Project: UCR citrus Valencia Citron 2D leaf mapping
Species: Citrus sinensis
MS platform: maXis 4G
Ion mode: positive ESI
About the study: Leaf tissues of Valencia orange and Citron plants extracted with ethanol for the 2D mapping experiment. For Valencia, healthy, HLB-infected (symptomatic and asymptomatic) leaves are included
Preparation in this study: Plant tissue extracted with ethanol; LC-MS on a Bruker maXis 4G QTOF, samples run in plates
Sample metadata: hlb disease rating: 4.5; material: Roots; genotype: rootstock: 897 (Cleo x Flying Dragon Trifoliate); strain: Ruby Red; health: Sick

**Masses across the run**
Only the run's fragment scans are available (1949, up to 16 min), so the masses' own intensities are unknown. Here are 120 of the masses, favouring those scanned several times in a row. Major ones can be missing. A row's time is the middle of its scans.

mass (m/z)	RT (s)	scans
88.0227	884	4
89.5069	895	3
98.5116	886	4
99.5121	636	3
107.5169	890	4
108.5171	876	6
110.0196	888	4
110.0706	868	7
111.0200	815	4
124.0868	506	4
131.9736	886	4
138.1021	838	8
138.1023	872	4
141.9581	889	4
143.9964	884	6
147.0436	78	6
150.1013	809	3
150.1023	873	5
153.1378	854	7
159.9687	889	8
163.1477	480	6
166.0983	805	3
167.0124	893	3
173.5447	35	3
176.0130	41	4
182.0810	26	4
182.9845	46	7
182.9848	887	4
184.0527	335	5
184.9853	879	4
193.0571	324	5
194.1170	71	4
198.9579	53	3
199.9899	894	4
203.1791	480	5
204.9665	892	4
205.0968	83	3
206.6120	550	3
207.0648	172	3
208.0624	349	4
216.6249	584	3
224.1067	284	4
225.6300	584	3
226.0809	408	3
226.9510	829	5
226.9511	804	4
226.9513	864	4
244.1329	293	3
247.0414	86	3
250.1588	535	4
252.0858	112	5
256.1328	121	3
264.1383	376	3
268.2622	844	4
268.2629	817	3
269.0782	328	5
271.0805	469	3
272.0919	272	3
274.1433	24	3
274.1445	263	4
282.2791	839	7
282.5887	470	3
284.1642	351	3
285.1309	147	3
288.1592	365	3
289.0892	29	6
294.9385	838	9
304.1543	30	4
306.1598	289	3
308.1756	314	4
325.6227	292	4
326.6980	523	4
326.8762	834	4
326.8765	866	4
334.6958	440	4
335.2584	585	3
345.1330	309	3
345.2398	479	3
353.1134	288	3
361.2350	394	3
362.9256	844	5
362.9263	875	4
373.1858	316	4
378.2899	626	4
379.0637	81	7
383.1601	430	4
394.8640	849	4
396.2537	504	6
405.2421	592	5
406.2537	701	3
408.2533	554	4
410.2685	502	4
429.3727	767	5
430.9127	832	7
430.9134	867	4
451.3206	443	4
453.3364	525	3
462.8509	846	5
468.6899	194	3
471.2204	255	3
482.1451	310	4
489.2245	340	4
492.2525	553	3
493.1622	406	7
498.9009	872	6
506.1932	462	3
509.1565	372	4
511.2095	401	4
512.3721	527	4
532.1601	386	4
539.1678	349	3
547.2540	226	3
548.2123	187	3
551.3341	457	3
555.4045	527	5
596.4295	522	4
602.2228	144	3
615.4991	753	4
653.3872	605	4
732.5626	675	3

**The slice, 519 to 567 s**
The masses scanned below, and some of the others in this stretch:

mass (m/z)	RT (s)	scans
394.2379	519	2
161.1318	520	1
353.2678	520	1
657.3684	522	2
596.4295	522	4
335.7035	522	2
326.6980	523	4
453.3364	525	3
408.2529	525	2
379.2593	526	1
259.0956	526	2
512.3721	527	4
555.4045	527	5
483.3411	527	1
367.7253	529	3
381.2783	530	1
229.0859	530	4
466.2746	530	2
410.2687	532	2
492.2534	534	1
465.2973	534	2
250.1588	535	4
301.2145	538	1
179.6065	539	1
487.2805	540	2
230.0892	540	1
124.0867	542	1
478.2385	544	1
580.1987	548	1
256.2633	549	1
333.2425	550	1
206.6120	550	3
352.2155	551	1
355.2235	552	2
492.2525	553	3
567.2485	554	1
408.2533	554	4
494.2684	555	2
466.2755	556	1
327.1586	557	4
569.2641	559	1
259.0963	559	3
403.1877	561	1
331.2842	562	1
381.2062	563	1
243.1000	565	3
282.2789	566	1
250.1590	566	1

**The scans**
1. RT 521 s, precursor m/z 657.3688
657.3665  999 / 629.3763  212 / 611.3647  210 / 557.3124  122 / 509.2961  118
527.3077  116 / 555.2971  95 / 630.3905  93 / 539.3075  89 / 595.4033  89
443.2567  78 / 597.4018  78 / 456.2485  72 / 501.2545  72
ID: Mass differences fit CO to 629.3763, CH2O2 to 611.3647. No confident formula. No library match.

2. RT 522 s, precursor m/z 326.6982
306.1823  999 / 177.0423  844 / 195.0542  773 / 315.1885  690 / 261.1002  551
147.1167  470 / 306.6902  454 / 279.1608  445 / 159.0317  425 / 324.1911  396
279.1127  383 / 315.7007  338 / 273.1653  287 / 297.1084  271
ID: Mass differences fit HF to 306.6902. No confident formula. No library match.

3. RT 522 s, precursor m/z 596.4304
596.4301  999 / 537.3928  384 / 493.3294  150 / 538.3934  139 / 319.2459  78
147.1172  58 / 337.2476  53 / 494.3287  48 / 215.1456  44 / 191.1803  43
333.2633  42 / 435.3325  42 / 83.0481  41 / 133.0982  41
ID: Low-mass fragments fit 147.1172 C11H15+. No confident formula. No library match.

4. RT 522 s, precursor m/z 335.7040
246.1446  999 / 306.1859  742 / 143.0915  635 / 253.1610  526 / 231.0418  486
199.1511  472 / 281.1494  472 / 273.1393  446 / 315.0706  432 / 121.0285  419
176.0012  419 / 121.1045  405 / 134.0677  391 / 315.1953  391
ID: No confident formula. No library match.

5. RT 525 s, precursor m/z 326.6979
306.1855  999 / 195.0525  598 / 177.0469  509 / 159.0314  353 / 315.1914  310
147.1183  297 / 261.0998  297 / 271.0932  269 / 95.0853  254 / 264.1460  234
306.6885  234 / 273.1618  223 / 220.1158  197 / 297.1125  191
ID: Low-mass fragments fit 95.0853 C7H11+. No confident formula. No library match.

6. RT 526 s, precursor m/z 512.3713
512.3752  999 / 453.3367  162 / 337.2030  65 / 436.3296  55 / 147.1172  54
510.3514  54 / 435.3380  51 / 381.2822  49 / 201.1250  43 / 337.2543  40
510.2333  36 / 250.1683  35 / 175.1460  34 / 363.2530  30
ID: Best ion formula, uncertain: C32H50NO4+. A better scan would help confirm this.

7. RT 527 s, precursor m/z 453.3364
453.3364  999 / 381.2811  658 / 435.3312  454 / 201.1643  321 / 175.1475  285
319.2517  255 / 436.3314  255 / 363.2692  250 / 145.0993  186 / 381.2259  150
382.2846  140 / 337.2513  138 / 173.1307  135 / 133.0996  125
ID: Ion formula C30H45O3+; adduct and structure open.

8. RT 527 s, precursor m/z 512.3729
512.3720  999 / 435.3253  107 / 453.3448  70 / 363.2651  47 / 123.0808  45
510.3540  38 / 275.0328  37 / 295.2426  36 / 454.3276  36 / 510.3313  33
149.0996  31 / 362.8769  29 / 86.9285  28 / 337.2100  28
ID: Best ion formula, uncertain: C32H50NO4+. A better scan would help confirm this.

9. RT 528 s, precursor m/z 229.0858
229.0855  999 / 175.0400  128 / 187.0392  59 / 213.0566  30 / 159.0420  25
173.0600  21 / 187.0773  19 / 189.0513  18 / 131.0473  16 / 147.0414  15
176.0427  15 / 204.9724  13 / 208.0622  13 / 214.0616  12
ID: Mass differences fit C3H6 to 187.0392. C14H13O3+; most likely C14H12O3 as [M+H]+. No structure assigned. A better scan would help confirm this. Confidence 0.91.
Ranked candidates for C14H12O3 [M+H]+: Seselin, CC1(C)C=Cc2c(ccc3ccc(=O)oc23)O1 (0.17); Xanthyletin, CC1(C)C=Cc2cc3ccc(=O)oc3cc2O1 (0.10); other (0.73)

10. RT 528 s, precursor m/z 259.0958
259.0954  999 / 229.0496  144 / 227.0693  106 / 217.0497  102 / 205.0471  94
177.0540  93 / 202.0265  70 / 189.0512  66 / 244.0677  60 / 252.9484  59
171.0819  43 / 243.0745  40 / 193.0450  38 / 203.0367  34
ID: Mass differences fit CH4O to 227.0693, C3H6 to 217.0497. Assigned ions: 229.0496 C13H9O4+, 227.0693 C14H11O3+. C15H15O4+; most likely C15H14O4 as [M+H]+. No structure assigned.

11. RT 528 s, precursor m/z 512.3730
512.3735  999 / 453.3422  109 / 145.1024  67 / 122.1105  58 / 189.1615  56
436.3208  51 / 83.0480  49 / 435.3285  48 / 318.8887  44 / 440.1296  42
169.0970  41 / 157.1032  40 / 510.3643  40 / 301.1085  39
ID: Best ion formula, uncertain: C32H50NO4+. A better scan would help confirm this.

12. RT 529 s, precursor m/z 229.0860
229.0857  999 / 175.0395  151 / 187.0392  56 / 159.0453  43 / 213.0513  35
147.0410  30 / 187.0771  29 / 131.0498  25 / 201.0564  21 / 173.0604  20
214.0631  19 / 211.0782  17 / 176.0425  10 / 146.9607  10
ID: Mass differences fit C3H6 to 187.0392. C14H13O3+; most likely C14H12O3 as [M+H]+. No structure assigned. A better scan would help confirm this. Confidence 0.80.
Ranked candidates for C14H12O3 [M+H]+: Seselin, CC1(C)C=Cc2c(ccc3ccc(=O)oc23)O1 (0.08); angenomalin, C=C(C)C1Cc2c(ccc3ccc(=O)oc23)O1 (0.07); other (0.85)

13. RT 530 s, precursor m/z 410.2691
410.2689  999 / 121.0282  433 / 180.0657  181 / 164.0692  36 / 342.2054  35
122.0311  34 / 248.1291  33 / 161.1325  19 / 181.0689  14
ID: Best ion formula, uncertain: C26H36NO3+. Confidence 0.81.

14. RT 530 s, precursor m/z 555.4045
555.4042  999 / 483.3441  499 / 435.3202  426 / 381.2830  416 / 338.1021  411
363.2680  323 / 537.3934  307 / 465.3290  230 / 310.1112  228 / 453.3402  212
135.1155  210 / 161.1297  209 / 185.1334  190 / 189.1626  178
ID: Mass differences fit H2O to 537.3934. Best ion formula, uncertain: C35H55O5+. A better scan would help confirm this.

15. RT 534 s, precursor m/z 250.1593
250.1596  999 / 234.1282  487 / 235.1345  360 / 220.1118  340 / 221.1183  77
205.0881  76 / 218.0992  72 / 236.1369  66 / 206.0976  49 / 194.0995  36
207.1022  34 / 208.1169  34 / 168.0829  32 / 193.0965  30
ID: C18H20N+; most likely C18H19N as [M+H]+. No structure assigned. Confidence 0.79.

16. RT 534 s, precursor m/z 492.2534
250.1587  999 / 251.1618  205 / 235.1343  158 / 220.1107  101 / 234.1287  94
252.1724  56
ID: Tentative formulas, best first: C33H34NO3+, score 0.47. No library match.

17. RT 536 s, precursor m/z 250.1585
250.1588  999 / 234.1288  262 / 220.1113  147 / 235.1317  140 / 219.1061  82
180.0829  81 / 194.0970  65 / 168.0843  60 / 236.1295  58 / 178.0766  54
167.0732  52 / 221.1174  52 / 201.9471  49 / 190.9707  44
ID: Mass differences fit C4H8 to 194.0970. C18H20N+; most likely C18H19N as [M+H]+. No structure assigned.

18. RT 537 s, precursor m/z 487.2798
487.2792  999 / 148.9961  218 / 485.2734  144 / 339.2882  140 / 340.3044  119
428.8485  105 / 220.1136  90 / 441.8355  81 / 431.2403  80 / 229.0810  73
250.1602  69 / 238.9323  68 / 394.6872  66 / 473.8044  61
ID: Best ion formula, uncertain: C23H45NaO7P+. This ion alone may not settle the call.

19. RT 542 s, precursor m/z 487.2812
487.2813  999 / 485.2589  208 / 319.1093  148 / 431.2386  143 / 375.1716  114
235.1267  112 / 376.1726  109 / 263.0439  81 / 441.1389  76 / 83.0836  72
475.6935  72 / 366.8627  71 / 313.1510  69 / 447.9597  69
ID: Ion formula C23H45NaO7P+; adduct and structure open. This ion alone may not settle the call.

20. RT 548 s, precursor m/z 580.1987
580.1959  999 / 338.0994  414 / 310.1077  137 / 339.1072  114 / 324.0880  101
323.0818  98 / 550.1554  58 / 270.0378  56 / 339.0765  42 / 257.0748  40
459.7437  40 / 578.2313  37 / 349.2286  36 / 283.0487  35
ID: Tentative formulas, best first: C22H34N3O15+, score 0.12. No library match.

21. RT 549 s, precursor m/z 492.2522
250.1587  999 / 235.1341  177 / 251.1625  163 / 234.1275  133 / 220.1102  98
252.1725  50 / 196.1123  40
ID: Tentative formulas, best first: C33H34NO3+, score 0.28. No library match.

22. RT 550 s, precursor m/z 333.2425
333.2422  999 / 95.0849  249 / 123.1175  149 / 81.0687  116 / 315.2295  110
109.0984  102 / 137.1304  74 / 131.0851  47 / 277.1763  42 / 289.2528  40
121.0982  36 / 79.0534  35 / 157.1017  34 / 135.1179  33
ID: Fragment formulas: 123.1175 C9H15+, 95.0849 C7H11+. Ion formula C21H33O3+; adduct and structure open. Confidence 0.95.

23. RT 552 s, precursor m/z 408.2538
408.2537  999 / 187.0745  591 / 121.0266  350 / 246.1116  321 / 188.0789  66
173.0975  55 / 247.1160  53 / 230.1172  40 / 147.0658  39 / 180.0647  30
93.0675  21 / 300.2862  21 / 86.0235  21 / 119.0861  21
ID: Best ion formula, uncertain: C26H34NO3+. A better scan would help confirm this. Confidence 0.77.

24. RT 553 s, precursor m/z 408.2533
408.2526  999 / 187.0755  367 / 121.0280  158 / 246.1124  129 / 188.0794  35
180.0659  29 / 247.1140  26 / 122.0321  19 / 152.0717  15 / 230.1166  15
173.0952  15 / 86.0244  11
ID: Best ion formula, uncertain: C26H34NO3+. A better scan would help confirm this. Confidence 0.77.

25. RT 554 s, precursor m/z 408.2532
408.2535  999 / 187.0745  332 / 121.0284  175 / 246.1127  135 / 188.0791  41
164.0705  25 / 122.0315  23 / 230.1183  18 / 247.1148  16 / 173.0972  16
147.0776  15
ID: Best ion formula, uncertain: C26H34NO3+. A better scan would help confirm this. Confidence 0.77.

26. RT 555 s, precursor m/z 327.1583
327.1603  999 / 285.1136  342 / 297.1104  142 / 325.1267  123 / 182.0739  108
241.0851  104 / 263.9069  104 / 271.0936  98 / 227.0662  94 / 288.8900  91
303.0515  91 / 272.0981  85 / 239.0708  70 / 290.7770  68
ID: Mass differences fit C4H8 to 271.0936. Assigned product ions: 297.1104 C18H17O4+, 285.1136 C17H17O4+, 241.0851 C15H13O3+. Best ion formula, uncertain: C20H23O4+.

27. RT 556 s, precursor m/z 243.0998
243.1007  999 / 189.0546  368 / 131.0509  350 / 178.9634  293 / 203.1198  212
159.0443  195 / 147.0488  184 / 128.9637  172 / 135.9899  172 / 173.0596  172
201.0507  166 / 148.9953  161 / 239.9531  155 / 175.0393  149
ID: Ion formula C15H15O3+; adduct and structure open. A better scan would help confirm this.

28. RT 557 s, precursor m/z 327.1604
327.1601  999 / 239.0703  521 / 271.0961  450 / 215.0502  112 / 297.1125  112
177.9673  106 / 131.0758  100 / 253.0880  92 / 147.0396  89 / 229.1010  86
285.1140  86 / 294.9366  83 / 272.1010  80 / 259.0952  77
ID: Mass differences fit C3H6 to 285.1140, C4H8 to 271.0961. Fragments: 271.0961 C16H15O4+, 239.0703 C15H11O3+. Best ion formula, uncertain: C20H23O4+.

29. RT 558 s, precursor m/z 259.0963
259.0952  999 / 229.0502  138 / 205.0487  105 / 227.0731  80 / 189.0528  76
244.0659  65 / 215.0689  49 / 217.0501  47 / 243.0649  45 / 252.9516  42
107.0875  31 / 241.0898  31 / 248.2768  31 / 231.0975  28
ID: Mass differences fit C3H6 to 217.0501. C15H15O4+; most likely C15H14O4 as [M+H]+. No structure assigned.

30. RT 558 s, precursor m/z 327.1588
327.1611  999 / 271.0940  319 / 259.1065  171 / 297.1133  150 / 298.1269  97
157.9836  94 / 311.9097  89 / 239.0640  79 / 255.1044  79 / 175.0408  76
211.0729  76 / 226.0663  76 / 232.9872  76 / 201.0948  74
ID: Mass differences fit C4H8 to 271.0940. Fragments: 297.1133 C18H17O4+, 271.0940 C16H15O4+. Best ion formula, uncertain: C20H23O4+.

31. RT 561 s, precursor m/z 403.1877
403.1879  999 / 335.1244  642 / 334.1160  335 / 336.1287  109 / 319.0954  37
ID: C24H28NaO4+; most likely C24H28O4 as [M+Na]+. No structure assigned. Confidence 0.98.
Ranked candidates for C24H28O4 [M+Na]+: Ponfolin, C=CC(C)(C)Oc1c2c(c(C(C)(C)C=C)c3oc(=O)ccc13)OC(C)(C)C=C2 (0.26); Clausarin, C=CC(C)(C)c1cc2c(O)c3c(c(C(C)(C)C=C)c2oc1=O)OC(C)(C)C=C3 (0.04); other (0.70)

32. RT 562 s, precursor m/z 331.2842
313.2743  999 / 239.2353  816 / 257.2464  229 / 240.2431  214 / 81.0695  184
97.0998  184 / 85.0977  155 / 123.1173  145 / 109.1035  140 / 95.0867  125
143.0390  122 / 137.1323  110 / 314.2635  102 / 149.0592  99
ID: Level 3: C19H38O4 | [M+H]+ | MG 16:0 or isomer. Could also be Ceratodictyol.

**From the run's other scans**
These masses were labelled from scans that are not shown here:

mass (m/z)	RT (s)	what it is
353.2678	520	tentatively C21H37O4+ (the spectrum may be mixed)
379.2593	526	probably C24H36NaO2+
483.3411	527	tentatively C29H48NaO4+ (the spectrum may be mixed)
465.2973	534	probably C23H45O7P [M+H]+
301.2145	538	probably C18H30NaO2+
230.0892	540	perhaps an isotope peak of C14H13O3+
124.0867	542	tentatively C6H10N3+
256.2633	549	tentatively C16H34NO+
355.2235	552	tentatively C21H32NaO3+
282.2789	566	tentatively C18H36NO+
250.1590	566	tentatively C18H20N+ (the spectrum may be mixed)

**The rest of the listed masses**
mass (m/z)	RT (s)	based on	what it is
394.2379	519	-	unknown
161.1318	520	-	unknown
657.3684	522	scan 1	unknown
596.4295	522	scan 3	unknown
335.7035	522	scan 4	unknown
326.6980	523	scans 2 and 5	unknown
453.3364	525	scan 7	probably C30H45O3+
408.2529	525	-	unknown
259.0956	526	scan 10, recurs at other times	probably C15H14O4 [M+H]+ (perhaps background, or a peak's tail)
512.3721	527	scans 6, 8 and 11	tentatively C32H50NO4+
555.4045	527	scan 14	tentatively C35H55O5+
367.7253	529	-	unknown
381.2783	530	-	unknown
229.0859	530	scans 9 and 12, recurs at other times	probably C14H12O3 [M+H]+ (perhaps background, or a peak's tail)
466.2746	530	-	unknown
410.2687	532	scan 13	tentatively C26H36NO3+
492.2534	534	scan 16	unknown
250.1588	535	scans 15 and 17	probably C18H19N [M+H]+
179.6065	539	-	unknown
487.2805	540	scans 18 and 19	tentatively C23H45NaO7P+
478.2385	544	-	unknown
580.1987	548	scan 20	unknown
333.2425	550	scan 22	C21H33O3+
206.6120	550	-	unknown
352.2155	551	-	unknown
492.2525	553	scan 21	unknown
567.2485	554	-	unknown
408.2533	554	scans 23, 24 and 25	tentatively C26H34NO3+
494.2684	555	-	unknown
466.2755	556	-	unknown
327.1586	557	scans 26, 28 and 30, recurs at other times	tentatively C20H23O4+ (perhaps background, or a peak's tail)
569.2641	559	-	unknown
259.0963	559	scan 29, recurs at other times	probably C15H14O4 [M+H]+ (perhaps background, or a peak's tail)
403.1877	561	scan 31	probably C24H28O4 [M+Na]+
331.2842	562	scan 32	tentatively MG 16:0 or an isomer, C19H38O4 [M+H]+
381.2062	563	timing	probably [M+H]+ of the molecule that gives 403.1877 (C24H28O4)
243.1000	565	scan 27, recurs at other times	probably C15H15O3+ (perhaps background, or a peak's tail)

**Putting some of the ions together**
- At 561 s, 2 masses probably come from one molecule, C24H28O4: 403.1877 [M+Na]+ and 381.2062 [M+H]+.